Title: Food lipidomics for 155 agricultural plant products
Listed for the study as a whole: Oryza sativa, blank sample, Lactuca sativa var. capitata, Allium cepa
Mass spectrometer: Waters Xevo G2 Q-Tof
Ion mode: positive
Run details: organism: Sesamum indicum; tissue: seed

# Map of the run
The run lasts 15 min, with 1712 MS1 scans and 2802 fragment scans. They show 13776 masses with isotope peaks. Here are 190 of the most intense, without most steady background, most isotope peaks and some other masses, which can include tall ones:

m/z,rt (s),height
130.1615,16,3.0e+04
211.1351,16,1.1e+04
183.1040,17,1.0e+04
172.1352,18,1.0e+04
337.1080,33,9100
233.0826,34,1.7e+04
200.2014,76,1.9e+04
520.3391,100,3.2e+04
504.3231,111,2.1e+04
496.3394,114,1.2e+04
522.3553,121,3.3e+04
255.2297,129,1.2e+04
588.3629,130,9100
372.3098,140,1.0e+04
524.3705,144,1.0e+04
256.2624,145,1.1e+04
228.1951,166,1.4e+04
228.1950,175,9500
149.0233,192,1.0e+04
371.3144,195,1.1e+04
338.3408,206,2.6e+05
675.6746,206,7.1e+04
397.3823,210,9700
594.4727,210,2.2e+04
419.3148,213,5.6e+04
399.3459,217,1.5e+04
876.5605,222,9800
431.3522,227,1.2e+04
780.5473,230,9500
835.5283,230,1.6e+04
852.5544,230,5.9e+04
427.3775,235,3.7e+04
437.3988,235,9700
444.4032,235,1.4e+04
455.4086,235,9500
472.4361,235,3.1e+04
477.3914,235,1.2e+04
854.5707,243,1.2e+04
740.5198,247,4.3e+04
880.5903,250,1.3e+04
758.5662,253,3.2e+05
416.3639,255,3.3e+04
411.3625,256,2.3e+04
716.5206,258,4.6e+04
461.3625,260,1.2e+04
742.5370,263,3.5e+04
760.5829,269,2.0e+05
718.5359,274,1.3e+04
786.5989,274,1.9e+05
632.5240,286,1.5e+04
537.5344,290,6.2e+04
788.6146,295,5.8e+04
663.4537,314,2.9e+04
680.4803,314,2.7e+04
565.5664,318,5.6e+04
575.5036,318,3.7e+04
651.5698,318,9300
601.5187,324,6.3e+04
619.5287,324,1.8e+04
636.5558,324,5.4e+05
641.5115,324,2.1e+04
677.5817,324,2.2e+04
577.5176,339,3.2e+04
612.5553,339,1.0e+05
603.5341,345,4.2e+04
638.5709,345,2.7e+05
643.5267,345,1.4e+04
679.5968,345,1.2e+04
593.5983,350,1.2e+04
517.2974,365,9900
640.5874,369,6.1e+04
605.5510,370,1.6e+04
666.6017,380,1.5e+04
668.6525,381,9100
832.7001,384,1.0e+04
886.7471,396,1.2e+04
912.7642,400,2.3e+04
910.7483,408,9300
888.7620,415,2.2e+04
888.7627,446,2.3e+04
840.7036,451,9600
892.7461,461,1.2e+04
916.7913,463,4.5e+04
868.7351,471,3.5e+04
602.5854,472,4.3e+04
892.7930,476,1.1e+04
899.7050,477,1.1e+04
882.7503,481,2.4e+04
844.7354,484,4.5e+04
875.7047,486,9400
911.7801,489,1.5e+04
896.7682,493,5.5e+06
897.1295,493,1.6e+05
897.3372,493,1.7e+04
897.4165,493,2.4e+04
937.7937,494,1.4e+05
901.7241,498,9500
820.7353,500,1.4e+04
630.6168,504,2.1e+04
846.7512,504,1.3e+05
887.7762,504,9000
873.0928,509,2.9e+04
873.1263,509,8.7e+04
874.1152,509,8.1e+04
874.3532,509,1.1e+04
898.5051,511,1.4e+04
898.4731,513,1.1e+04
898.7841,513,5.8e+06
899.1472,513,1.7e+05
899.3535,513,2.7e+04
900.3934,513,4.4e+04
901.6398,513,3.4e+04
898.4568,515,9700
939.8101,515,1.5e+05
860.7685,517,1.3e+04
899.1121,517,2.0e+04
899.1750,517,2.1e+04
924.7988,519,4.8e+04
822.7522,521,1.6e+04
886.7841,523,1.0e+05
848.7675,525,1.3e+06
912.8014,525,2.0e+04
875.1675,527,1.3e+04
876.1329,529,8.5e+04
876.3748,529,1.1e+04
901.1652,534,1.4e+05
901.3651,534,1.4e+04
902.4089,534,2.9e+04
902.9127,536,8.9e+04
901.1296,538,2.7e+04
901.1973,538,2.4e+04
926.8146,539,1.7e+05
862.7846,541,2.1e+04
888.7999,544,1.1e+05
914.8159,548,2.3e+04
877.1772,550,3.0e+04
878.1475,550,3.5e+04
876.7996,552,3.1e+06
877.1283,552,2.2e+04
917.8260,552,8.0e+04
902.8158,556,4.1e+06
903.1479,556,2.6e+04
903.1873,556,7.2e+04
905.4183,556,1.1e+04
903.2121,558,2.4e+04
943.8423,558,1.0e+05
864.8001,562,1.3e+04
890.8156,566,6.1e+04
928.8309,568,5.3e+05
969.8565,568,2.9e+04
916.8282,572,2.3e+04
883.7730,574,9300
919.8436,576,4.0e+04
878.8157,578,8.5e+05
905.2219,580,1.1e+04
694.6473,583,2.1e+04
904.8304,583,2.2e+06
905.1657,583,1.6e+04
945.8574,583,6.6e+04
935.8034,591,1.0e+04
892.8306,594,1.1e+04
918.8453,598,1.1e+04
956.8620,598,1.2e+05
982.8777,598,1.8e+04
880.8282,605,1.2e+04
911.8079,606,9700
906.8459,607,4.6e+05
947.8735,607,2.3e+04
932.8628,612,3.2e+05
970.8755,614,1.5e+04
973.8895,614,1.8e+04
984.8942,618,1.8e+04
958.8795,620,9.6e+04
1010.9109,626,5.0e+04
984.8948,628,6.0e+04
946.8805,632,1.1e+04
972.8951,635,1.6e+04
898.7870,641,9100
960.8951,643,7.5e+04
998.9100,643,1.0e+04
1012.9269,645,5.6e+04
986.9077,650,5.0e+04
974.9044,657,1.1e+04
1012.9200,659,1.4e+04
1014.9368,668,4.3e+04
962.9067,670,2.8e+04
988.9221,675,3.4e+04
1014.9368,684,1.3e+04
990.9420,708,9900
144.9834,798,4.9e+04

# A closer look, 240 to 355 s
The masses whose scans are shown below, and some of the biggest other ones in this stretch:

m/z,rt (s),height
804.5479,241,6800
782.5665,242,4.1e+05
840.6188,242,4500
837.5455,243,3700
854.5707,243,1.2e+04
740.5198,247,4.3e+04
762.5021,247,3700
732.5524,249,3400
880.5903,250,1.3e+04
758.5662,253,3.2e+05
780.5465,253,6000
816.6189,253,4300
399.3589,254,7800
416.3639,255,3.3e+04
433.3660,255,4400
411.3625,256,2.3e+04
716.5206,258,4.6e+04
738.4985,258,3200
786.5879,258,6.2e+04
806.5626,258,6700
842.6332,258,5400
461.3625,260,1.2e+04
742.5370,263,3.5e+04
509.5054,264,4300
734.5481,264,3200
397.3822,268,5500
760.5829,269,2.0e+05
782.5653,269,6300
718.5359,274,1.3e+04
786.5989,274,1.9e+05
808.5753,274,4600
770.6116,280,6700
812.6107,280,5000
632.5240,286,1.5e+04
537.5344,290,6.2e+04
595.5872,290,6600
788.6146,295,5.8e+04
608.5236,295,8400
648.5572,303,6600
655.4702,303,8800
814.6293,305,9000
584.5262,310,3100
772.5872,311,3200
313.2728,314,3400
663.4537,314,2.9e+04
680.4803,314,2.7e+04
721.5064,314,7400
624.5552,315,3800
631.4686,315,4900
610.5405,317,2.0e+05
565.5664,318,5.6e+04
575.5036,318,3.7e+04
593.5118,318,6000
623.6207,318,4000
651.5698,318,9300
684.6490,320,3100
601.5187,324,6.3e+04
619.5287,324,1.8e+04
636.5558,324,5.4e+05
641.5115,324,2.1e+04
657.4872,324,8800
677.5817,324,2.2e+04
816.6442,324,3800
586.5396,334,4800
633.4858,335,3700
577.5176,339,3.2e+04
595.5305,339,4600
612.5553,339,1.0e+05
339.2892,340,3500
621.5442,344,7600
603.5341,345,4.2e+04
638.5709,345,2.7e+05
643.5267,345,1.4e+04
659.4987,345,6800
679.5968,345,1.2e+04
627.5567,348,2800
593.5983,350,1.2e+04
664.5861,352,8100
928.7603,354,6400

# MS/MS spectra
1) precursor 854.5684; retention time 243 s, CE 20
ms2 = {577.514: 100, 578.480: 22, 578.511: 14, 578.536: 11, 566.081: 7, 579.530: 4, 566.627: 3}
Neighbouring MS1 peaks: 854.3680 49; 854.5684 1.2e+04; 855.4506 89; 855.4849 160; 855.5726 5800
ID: Tentative composition C43H85NO13P+. Class: Glycerophospholipids.
Peak formulas, by exact mass:
  578.511 = C36H68NO4+
  578.480 = C35H64NO5+

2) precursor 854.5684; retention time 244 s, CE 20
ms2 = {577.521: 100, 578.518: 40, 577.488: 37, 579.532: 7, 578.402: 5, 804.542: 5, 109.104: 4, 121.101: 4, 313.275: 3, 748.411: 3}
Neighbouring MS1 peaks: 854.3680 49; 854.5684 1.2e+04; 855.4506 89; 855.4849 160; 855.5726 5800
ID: Tentative composition C43H85NO13P+. Class: Glycerophospholipids.
Peak formulas, by exact mass:
  579.532 = C37H71O4+
  577.521 = C37H69O4+

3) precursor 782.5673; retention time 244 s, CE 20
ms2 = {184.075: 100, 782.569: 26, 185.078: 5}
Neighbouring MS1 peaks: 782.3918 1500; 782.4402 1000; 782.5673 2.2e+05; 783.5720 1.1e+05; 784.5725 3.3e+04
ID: Ion C44H81NO8P+, likely [M+H]+ of C44H80NO8P; structure open.

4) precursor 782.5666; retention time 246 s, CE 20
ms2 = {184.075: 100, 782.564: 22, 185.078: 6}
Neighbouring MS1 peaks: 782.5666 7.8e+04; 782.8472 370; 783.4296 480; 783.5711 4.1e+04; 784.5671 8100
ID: Ion C44H81NO8P+, likely [M+H]+ of C44H80NO8P; structure open.

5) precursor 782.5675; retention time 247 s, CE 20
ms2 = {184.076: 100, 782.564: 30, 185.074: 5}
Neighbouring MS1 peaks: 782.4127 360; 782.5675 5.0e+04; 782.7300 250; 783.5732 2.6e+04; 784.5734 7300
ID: Ion C44H81NO8P+, likely [M+H]+ of C44H80NO8P; structure open. Class: Glycerophospholipids.
Peak formulas, by exact mass:
  782.564 = C44H81NO8P+ precursor
  184.076 = C12H10NO+

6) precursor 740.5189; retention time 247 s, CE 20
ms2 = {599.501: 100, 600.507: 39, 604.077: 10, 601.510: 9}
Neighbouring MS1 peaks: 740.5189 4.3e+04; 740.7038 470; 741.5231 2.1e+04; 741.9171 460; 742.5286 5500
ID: phosphatidylethanolamine; PE 36:4; C41H74NO8P; [M+H]+.
Peak formulas, by exact mass:
  599.501 = C39H67O4+

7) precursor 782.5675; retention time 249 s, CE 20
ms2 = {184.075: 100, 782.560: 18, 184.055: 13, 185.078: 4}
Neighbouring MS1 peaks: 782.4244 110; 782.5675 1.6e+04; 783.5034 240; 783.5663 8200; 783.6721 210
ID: Ion C44H81NO8P+, likely [M+H]+ of C44H80NO8P; structure open.
Peak formulas, by exact mass:
  184.075 = C12H10NO+

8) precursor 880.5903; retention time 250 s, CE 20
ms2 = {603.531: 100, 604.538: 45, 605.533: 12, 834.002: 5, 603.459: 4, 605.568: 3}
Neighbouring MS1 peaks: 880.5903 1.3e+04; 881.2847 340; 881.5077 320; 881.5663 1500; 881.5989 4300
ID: PI 36:2, C45H83O13P, [M+NH4]+; phosphatidylinositol by its class-specific fragments.

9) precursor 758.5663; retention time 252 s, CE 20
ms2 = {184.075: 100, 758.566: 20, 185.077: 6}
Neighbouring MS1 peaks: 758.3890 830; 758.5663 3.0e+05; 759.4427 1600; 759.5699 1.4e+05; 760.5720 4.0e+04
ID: Tentatively the lipid PC 34:2 (C42H80NO8P, [M+H]+).

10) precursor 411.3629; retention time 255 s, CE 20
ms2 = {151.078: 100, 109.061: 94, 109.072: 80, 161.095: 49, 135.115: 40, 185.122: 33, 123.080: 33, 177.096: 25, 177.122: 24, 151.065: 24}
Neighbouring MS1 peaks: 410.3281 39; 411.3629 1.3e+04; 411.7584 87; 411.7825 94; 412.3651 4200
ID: Unknown.

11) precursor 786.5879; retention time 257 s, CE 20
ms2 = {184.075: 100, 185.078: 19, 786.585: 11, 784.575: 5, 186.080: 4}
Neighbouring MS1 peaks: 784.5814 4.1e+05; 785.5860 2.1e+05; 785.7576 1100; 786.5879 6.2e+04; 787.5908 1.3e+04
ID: Probably PC 36:3, C44H82NO8P, as [M+H]+. The selected precursor is its M+2 isotope peak.

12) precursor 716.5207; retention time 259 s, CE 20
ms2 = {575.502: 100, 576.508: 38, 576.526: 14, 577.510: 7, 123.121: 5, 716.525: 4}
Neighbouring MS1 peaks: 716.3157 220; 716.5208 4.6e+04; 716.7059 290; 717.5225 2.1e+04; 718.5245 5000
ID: PE 34:2, C39H74NO8P, [M+H]+; phosphatidylethanolamine by its class-specific fragments.
Peak formulas, by exact mass:
  716.525 = C39H75NO8P+ precursor
  575.502 = C37H67O4+

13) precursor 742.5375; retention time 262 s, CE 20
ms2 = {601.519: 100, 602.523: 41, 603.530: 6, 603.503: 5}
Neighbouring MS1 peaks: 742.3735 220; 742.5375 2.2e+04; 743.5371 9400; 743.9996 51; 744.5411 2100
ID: Level 3: PE 36:3 | C41H76NO8P | [M+H]+.
Peak formulas, by exact mass:
  603.503 = C38H67O5+
  601.519 = C39H69O4+

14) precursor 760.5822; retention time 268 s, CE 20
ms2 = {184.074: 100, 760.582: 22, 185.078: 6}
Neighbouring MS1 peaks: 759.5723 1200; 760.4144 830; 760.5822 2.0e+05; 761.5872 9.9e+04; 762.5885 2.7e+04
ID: Ion C42H83NO8P+, likely [M+H]+ of C42H82NO8P; structure open.
Peak formulas, by exact mass:
  760.582 = C42H83NO8P+ precursor
  184.074 = C5H15NO4P+

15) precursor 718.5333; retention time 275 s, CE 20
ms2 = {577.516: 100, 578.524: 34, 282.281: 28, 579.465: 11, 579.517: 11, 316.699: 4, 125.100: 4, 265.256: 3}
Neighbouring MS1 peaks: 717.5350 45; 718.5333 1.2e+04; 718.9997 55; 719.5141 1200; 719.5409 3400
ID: Level 3: PE 34:1 | C39H76NO8P | [M+H]+. Only the total of carbons and double bonds is known.
Peak formulas, by exact mass:
  578.524 = C33H73NO4P+
  577.516 = C37H69O4+
  282.281 = C18H36NO+

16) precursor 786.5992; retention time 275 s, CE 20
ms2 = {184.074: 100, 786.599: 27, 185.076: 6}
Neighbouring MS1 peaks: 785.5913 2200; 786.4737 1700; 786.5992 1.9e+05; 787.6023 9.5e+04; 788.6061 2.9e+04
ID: Ion formula C44H85NO8P+; adduct and structure open.
Peak formulas, by exact mass:
  786.599 = C44H85NO8P+ precursor
  184.074 = C5H15NO4P+

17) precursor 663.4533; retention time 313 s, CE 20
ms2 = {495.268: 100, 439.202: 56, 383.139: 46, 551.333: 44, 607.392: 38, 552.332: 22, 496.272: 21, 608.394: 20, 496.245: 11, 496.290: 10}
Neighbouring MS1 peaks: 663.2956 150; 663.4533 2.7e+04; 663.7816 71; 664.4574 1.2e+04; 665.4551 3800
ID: C42H63O4P, seen as [M+H]+. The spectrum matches Tris(2,4-di-tert-butylphenyl)phosphate, CC(C)(C)c1ccc(OP(=O)(Oc2ccc(C(C)(C)C)cc2C(C)(C)C)Oc2ccc(C(C)(C)C)cc2C(C)(C)C)c(C(C)(C)C)c1 (MSI level 2).
Peak formulas, by exact mass:
  607.392 = C38H56O4P+
  495.268 = C30H40O4P+
  439.202 = C26H32O4P+
  383.139 = C22H24O4P+

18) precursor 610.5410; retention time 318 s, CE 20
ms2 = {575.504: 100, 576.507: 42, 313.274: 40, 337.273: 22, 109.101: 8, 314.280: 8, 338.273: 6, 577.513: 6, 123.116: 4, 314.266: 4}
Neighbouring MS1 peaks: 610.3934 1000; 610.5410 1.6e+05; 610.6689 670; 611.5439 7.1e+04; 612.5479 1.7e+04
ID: Level 3: DG 16:0_18:2 | C37H68O5 | [M+NH4]+.
Peak formulas, by exact mass:
  575.504 = C37H67O4+
  337.273 = C21H37O3+
  313.274 = C19H37O3+
  123.116 = C9H15+
  109.101 = C8H13+

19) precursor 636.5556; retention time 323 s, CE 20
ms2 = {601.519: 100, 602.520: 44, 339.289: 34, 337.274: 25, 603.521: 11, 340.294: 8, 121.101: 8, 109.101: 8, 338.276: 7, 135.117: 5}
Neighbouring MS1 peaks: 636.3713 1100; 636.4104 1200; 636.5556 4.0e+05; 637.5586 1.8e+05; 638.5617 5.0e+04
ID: diacylglycerol; DG 18:1_18:2; C39H70O5; [M+NH4]+.
Peak formulas, by exact mass:
  601.519 = C39H69O4+
  339.289 = C21H39O3+
  337.274 = C21H37O3+
  135.117 = C10H15+
  121.101 = C9H13+
  109.101 = C8H13+

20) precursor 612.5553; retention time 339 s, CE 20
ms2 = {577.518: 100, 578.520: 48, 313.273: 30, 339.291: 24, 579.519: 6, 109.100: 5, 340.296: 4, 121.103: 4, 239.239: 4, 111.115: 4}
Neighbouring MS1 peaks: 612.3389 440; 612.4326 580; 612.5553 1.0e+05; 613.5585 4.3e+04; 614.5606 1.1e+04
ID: Fragments are those of a diacylglycerol. Mass fits DG 16:0_18:1, C37H70O5, as [M+NH4]+.
Peak formulas, by exact mass:
  577.518 = C37H69O4+
  339.291 = C21H39O3+
  313.273 = C19H37O3+
  109.100 = C8H13+

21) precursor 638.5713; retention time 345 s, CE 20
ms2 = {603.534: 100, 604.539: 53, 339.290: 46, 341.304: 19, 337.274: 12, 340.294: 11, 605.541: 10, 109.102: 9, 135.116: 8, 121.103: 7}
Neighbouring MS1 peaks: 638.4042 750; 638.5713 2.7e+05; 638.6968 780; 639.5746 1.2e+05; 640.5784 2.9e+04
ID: diacylglycerol; DG 36:2; C39H72O5; [M+NH4]+.
Peak formulas, by exact mass:
  603.534 = C39H71O4+
  341.304 = C21H41O3+
  339.290 = C21H39O3+
  337.274 = C21H37O3+
  135.116 = C10H15+
  109.102 = C8H13+

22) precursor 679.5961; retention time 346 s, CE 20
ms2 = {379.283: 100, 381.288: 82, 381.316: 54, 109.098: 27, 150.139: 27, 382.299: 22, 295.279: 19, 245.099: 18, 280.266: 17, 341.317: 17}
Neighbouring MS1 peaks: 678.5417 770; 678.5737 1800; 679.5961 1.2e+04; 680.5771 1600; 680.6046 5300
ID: Ion formula C41H79N2O5+; adduct and structure open. This ion alone may not settle the call.
Peak formulas, by exact mass:
  379.283 = C23H39O4+
  341.317 = C20H41N2O2+
  280.266 = C18H34NO+

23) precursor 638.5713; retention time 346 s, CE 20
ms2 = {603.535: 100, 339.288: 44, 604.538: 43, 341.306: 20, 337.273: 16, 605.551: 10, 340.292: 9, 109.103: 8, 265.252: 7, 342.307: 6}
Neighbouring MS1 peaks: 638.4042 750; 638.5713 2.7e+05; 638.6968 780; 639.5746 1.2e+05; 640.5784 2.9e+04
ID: diacylglycerol; DG 36:2; C39H72O5; [M+NH4]+.
Peak formulas, by exact mass:
  603.535 = C39H71O4+
  341.306 = C21H41O3+
  339.288 = C21H39O3+
  337.273 = C21H37O3+
  265.252 = C18H33O+

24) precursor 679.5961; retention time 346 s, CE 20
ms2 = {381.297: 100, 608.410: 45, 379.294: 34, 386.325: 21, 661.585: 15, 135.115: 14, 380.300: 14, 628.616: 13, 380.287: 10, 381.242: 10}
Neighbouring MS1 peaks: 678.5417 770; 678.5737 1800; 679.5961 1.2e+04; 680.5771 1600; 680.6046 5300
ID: Ion formula C41H79N2O5+; adduct and structure open. This ion alone may not settle the call.
Peak formulas, by exact mass:
  661.585 = C41H77N2O4+
  386.325 = C22H44NO4+
  381.297 = C23H41O4+
  379.294 = C22H39N2O3+

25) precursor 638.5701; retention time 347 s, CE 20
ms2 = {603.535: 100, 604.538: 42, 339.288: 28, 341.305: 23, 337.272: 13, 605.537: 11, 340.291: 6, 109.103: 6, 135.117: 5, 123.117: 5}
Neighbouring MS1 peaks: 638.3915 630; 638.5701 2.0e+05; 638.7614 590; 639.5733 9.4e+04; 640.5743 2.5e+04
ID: DG 36:2, C39H72O5, [M+NH4]+; diacylglycerol by its class-specific fragments.
Peak formulas, by exact mass:
  603.535 = C39H71O4+
  341.305 = C21H41O3+
  339.288 = C21H39O3+
  337.272 = C21H37O3+
  135.117 = C10H15+
  123.117 = C9H15+

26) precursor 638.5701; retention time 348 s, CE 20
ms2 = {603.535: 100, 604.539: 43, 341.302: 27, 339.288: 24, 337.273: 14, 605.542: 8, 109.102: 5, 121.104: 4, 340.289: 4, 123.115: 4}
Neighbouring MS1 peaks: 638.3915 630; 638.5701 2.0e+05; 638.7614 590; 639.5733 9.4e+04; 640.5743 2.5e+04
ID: [M+NH4]+ of DG 36:2, C39H72O5 (rule-based lipid annotation).
Peak formulas, by exact mass:
  603.535 = C39H71O4+
  341.302 = C21H41O3+
  339.288 = C21H39O3+
  337.273 = C21H37O3+
  109.102 = C8H13+

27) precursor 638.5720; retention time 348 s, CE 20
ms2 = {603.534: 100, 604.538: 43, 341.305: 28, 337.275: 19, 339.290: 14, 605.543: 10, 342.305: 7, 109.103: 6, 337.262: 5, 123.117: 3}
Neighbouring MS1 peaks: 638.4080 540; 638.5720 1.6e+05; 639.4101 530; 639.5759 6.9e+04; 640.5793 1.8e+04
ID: diacylglycerol; DG 36:2; C39H72O5; [M+NH4]+.
Peak formulas, by exact mass:
  603.534 = C39H71O4+
  341.305 = C21H41O3+
  339.290 = C21H39O3+
  337.275 = C21H37O3+

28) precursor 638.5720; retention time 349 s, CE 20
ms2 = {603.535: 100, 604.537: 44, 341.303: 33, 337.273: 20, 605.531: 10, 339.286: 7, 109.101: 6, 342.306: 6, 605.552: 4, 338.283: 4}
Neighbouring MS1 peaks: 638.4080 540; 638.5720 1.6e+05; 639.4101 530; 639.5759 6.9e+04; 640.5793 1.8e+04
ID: Lipid: DG 36:2 (C39H72O5, [M+NH4]+).
Peak formulas, by exact mass:
  603.535 = C39H71O4+
  341.303 = C21H41O3+
  337.273 = C21H37O3+
  109.101 = C8H13+

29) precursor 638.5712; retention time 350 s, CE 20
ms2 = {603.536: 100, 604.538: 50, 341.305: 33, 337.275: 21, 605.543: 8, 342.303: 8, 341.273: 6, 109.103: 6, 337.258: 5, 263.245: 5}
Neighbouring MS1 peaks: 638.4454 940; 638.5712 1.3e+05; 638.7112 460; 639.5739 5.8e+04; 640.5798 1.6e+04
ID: Level 3: DG 18:0_18:2 | C39H72O5 | [M+NH4]+.
Peak formulas, by exact mass:
  603.536 = C39H71O4+
  342.303 = C20H40NO3+
  341.305 = C21H41O3+
  337.275 = C21H37O3+

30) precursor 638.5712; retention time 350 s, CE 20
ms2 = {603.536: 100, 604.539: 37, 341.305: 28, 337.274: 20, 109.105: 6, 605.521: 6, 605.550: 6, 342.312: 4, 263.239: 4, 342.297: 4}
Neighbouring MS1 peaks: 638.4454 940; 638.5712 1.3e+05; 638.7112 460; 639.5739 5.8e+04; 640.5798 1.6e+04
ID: Lipid: DG 18:0_18:2 (C39H72O5, [M+NH4]+).
Peak formulas, by exact mass:
  603.536 = C39H71O4+
  341.305 = C21H41O3+
  337.274 = C21H37O3+
  263.239 = C18H31O+

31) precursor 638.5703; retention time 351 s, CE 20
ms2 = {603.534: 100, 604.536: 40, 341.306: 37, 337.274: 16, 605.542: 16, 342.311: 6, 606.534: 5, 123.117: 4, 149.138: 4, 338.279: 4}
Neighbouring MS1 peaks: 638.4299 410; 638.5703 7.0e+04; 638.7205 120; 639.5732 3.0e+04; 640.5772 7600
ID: Fragments are those of a diacylglycerol. Mass fits DG 18:0_18:2, C39H72O5, as [M+NH4]+. Double-bond positions are not determined.
Peak formulas, by exact mass:
  603.534 = C39H71O4+
  341.306 = C21H41O3+
  337.274 = C21H37O3+
  123.117 = C9H15+

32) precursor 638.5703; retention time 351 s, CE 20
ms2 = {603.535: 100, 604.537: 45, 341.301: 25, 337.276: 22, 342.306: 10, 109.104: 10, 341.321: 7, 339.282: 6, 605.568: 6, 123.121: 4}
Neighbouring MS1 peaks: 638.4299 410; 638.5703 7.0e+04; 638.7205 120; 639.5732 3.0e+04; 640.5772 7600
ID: Level 3: DG 18:0_18:2 | C39H72O5 | [M+NH4]+.
Peak formulas, by exact mass:
  603.535 = C39H71O4+
  341.321 = C25H41+
  337.276 = C21H37O3+

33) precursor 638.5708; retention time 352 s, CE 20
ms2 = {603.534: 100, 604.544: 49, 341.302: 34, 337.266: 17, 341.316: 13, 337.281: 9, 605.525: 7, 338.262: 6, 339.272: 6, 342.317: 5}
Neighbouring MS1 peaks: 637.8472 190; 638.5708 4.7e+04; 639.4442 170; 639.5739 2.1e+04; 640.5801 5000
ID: Ion C39H76NO5+, likely [M+NH4]+ of C39H72O5; structure open.
Peak formulas, by exact mass:
  603.534 = C39H71O4+

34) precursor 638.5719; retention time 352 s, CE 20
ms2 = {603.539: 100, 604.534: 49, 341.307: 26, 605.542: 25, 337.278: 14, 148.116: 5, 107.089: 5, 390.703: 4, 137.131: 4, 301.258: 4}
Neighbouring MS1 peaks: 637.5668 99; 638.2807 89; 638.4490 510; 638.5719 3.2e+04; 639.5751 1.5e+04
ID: Ion formula C39H76NO5+; adduct and structure open.
Peak formulas, by exact mass:
  604.534 = C38H70NO4+
  603.539 = C39H71O4+
  341.307 = C21H41O3+

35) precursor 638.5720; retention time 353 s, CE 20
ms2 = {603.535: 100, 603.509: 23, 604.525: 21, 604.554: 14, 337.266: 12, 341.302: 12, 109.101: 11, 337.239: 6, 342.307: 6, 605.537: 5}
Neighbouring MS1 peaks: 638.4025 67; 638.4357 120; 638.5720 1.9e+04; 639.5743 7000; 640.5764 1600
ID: Tentative composition C39H76NO5+.
Peak formulas, by exact mass:
  604.525 = C38H70NO4+
  603.535 = C39H71O4+
  337.239 = C20H33O4+
  109.101 = C8H13+

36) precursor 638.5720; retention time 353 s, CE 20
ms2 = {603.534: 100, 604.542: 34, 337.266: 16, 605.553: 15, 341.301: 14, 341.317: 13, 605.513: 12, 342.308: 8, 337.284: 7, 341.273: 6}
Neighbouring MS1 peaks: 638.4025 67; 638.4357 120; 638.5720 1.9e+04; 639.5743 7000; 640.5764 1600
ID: Ion C39H76NO5+, likely [M+NH4]+ of C39H72O5; structure open. Class: Glycerolipids.
Peak formulas, by exact mass:
  603.534 = C39H71O4+

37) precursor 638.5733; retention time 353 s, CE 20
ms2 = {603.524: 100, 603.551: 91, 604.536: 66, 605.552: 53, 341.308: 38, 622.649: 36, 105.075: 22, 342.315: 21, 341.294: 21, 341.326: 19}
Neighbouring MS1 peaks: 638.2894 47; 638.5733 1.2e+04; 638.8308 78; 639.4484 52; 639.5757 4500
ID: Tentative composition C39H76NO5+.

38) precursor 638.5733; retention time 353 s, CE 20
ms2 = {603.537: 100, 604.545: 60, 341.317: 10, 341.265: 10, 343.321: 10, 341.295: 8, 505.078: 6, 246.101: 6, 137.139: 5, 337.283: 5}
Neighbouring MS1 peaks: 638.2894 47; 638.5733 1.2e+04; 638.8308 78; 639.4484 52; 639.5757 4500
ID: Ion C39H76NO5+, likely [M+NH4]+ of C39H72O5; structure open.
Peak formulas, by exact mass:
  603.537 = C39H71O4+
  343.321 = C21H43O3+

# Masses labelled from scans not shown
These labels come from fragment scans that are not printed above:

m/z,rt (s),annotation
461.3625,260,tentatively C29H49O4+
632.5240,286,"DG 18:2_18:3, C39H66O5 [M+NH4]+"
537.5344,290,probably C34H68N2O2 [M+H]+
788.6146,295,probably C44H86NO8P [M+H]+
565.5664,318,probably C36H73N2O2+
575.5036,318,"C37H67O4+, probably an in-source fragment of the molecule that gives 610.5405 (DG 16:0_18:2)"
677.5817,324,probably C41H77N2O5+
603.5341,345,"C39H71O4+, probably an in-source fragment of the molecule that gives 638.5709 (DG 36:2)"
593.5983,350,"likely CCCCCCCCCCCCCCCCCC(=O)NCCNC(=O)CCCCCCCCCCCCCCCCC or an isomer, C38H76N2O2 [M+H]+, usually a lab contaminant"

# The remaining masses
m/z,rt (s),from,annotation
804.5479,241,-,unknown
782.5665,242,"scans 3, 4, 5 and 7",probably C44H80NO8P [M+H]+
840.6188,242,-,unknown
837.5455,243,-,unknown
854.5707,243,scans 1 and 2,tentatively C43H85NO13P+
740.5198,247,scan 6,"PE 36:4, C41H74NO8P [M+H]+"
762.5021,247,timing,probably [M+Na]+ of the molecule that gives 740.5198 (PE 36:4)
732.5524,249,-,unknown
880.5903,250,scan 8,"PI 36:2, C45H83O13P [M+NH4]+"
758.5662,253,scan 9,"tentatively PC 34:2, C42H80NO8P [M+H]+"
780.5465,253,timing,probably [M+Na]+ of the molecule that gives 758.5662 (tentatively PC 34:2)
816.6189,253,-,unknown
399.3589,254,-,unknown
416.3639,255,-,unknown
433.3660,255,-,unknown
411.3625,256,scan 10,unknown
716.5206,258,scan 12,"PE 34:2, C39H74NO8P [M+H]+"
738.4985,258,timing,probably [M+Na]+ of the molecule that gives 716.5206 (PE 34:2)
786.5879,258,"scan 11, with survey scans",probably an isotope peak of 784.5818
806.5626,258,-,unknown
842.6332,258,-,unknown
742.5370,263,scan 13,"PE 36:3, C41H76NO8P [M+H]+"
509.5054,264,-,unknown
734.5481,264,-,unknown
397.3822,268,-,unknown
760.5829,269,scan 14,probably C42H82NO8P [M+H]+
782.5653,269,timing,probably [M+Na]+ of the molecule that gives 760.5829 (C42H82NO8P)
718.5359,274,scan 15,"PE 34:1, C39H76NO8P [M+H]+"
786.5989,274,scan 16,C44H85NO8P+
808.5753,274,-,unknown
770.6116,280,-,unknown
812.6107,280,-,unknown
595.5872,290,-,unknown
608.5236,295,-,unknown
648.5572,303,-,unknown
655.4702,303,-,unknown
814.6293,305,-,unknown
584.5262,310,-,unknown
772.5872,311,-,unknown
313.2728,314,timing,probably an in-source fragment of the molecule that gives 610.5405 (DG 16:0_18:2)
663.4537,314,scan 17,"putatively Tris(2,4-di-tert-butylphenyl)phosphate, C42H63O4P [M+H]+, usually a lab contaminant"
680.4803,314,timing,"probably [M+NH4]+ of the molecule that gives 663.4537 (putatively Tris(2,4-di-tert-butylphenyl)phosphate), usually a lab contaminant"
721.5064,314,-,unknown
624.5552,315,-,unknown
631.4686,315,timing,probably [M+K]+ of the molecule that gives 610.5405 (DG 16:0_18:2)
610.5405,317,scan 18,"DG 16:0_18:2, C37H68O5 [M+NH4]+"
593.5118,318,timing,probably [M+H]+ of the molecule that gives 610.5405 (DG 16:0_18:2)
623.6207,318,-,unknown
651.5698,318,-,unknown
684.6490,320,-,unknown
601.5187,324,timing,probably [M+H-H2O]+ of the molecule that gives 636.5558 (DG 18:1_18:2)
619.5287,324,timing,probably [M+H]+ of the molecule that gives 636.5558 (DG 18:1_18:2)
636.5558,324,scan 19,"DG 18:1_18:2, C39H70O5 [M+NH4]+"
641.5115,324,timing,probably [M+Na]+ of the molecule that gives 636.5558 (DG 18:1_18:2)
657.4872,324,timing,probably [M+K]+ of the molecule that gives 636.5558 (DG 18:1_18:2)
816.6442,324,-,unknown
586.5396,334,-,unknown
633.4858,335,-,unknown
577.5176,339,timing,probably [M+H-H2O]+ of the molecule that gives 612.5553 (DG 16:0_18:1)
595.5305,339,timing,probably [M+H]+ of the molecule that gives 612.5553 (DG 16:0_18:1)
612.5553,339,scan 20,"DG 16:0_18:1, C37H70O5 [M+NH4]+"
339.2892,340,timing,probably an in-source fragment of the molecule that gives 612.5553 (DG 16:0_18:1)
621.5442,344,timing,probably [M+H]+ of the molecule that gives 638.5709 (DG 36:2)
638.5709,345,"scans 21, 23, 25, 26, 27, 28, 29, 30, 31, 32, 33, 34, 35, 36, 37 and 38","DG 36:2, C39H72O5 [M+NH4]+"
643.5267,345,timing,probably [M+Na]+ of the molecule that gives 638.5709 (DG 36:2)
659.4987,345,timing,probably [M+K]+ of the molecule that gives 638.5709 (DG 36:2)
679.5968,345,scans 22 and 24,probably C41H79N2O5+
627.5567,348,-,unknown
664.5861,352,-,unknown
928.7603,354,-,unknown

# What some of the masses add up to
- At 247 s, 2 masses probably come from one molecule, PE 36:4 (C41H74NO8P): 740.5198 [M+H]+ and 762.5021 [M+Na]+.
- At 253 s, 2 masses probably come from one molecule, tentatively PC 34:2 (C42H80NO8P): 758.5662 [M+H]+ and 780.5465 [M+Na]+.
- At 258 s, 2 masses probably come from one molecule, PE 34:2 (C39H74NO8P): 716.5206 [M+H]+ and 738.4985 [M+Na]+.
- At 269 s, 2 masses probably come from one molecule, C42H82NO8P: 760.5829 [M+H]+ and 782.5653 [M+Na]+.
- At 314 s, 2 masses probably come from one molecule, putatively Tris(2,4-di-tert-butylphenyl)phosphate (C42H63O4P), usually a lab contaminant: 663.4537 [M+H]+ and 680.4803 [M+NH4]+.
- At 317 s, 5 masses probably come from one molecule, DG 16:0_18:2 (C37H68O5): 610.5405 [M+NH4]+, 593.5118 [M+H]+, 631.4686 [M+K]+, 313.2728 fragment and 575.5036 fragment.
- At 324 s, 5 masses probably come from one molecule, DG 18:1_18:2 (C39H70O5): 636.5558 [M+NH4]+, 619.5287 [M+H]+, 641.5115 [M+Na]+, 657.4872 [M+K]+ and 601.5187 [M+H-H2O]+.
- At 339 s, 4 masses probably come from one molecule, DG 16:0_18:1 (C37H70O5): 612.5553 [M+NH4]+, 595.5305 [M+H]+, 577.5176 [M+H-H2O]+ and 339.2892 fragment.
- At 345 s, 5 masses probably come from one molecule, DG 36:2 (C39H72O5): 638.5709 [M+NH4]+, 621.5442 [M+H]+, 643.5267 [M+Na]+, 659.4987 [M+K]+ and 603.5341 fragment.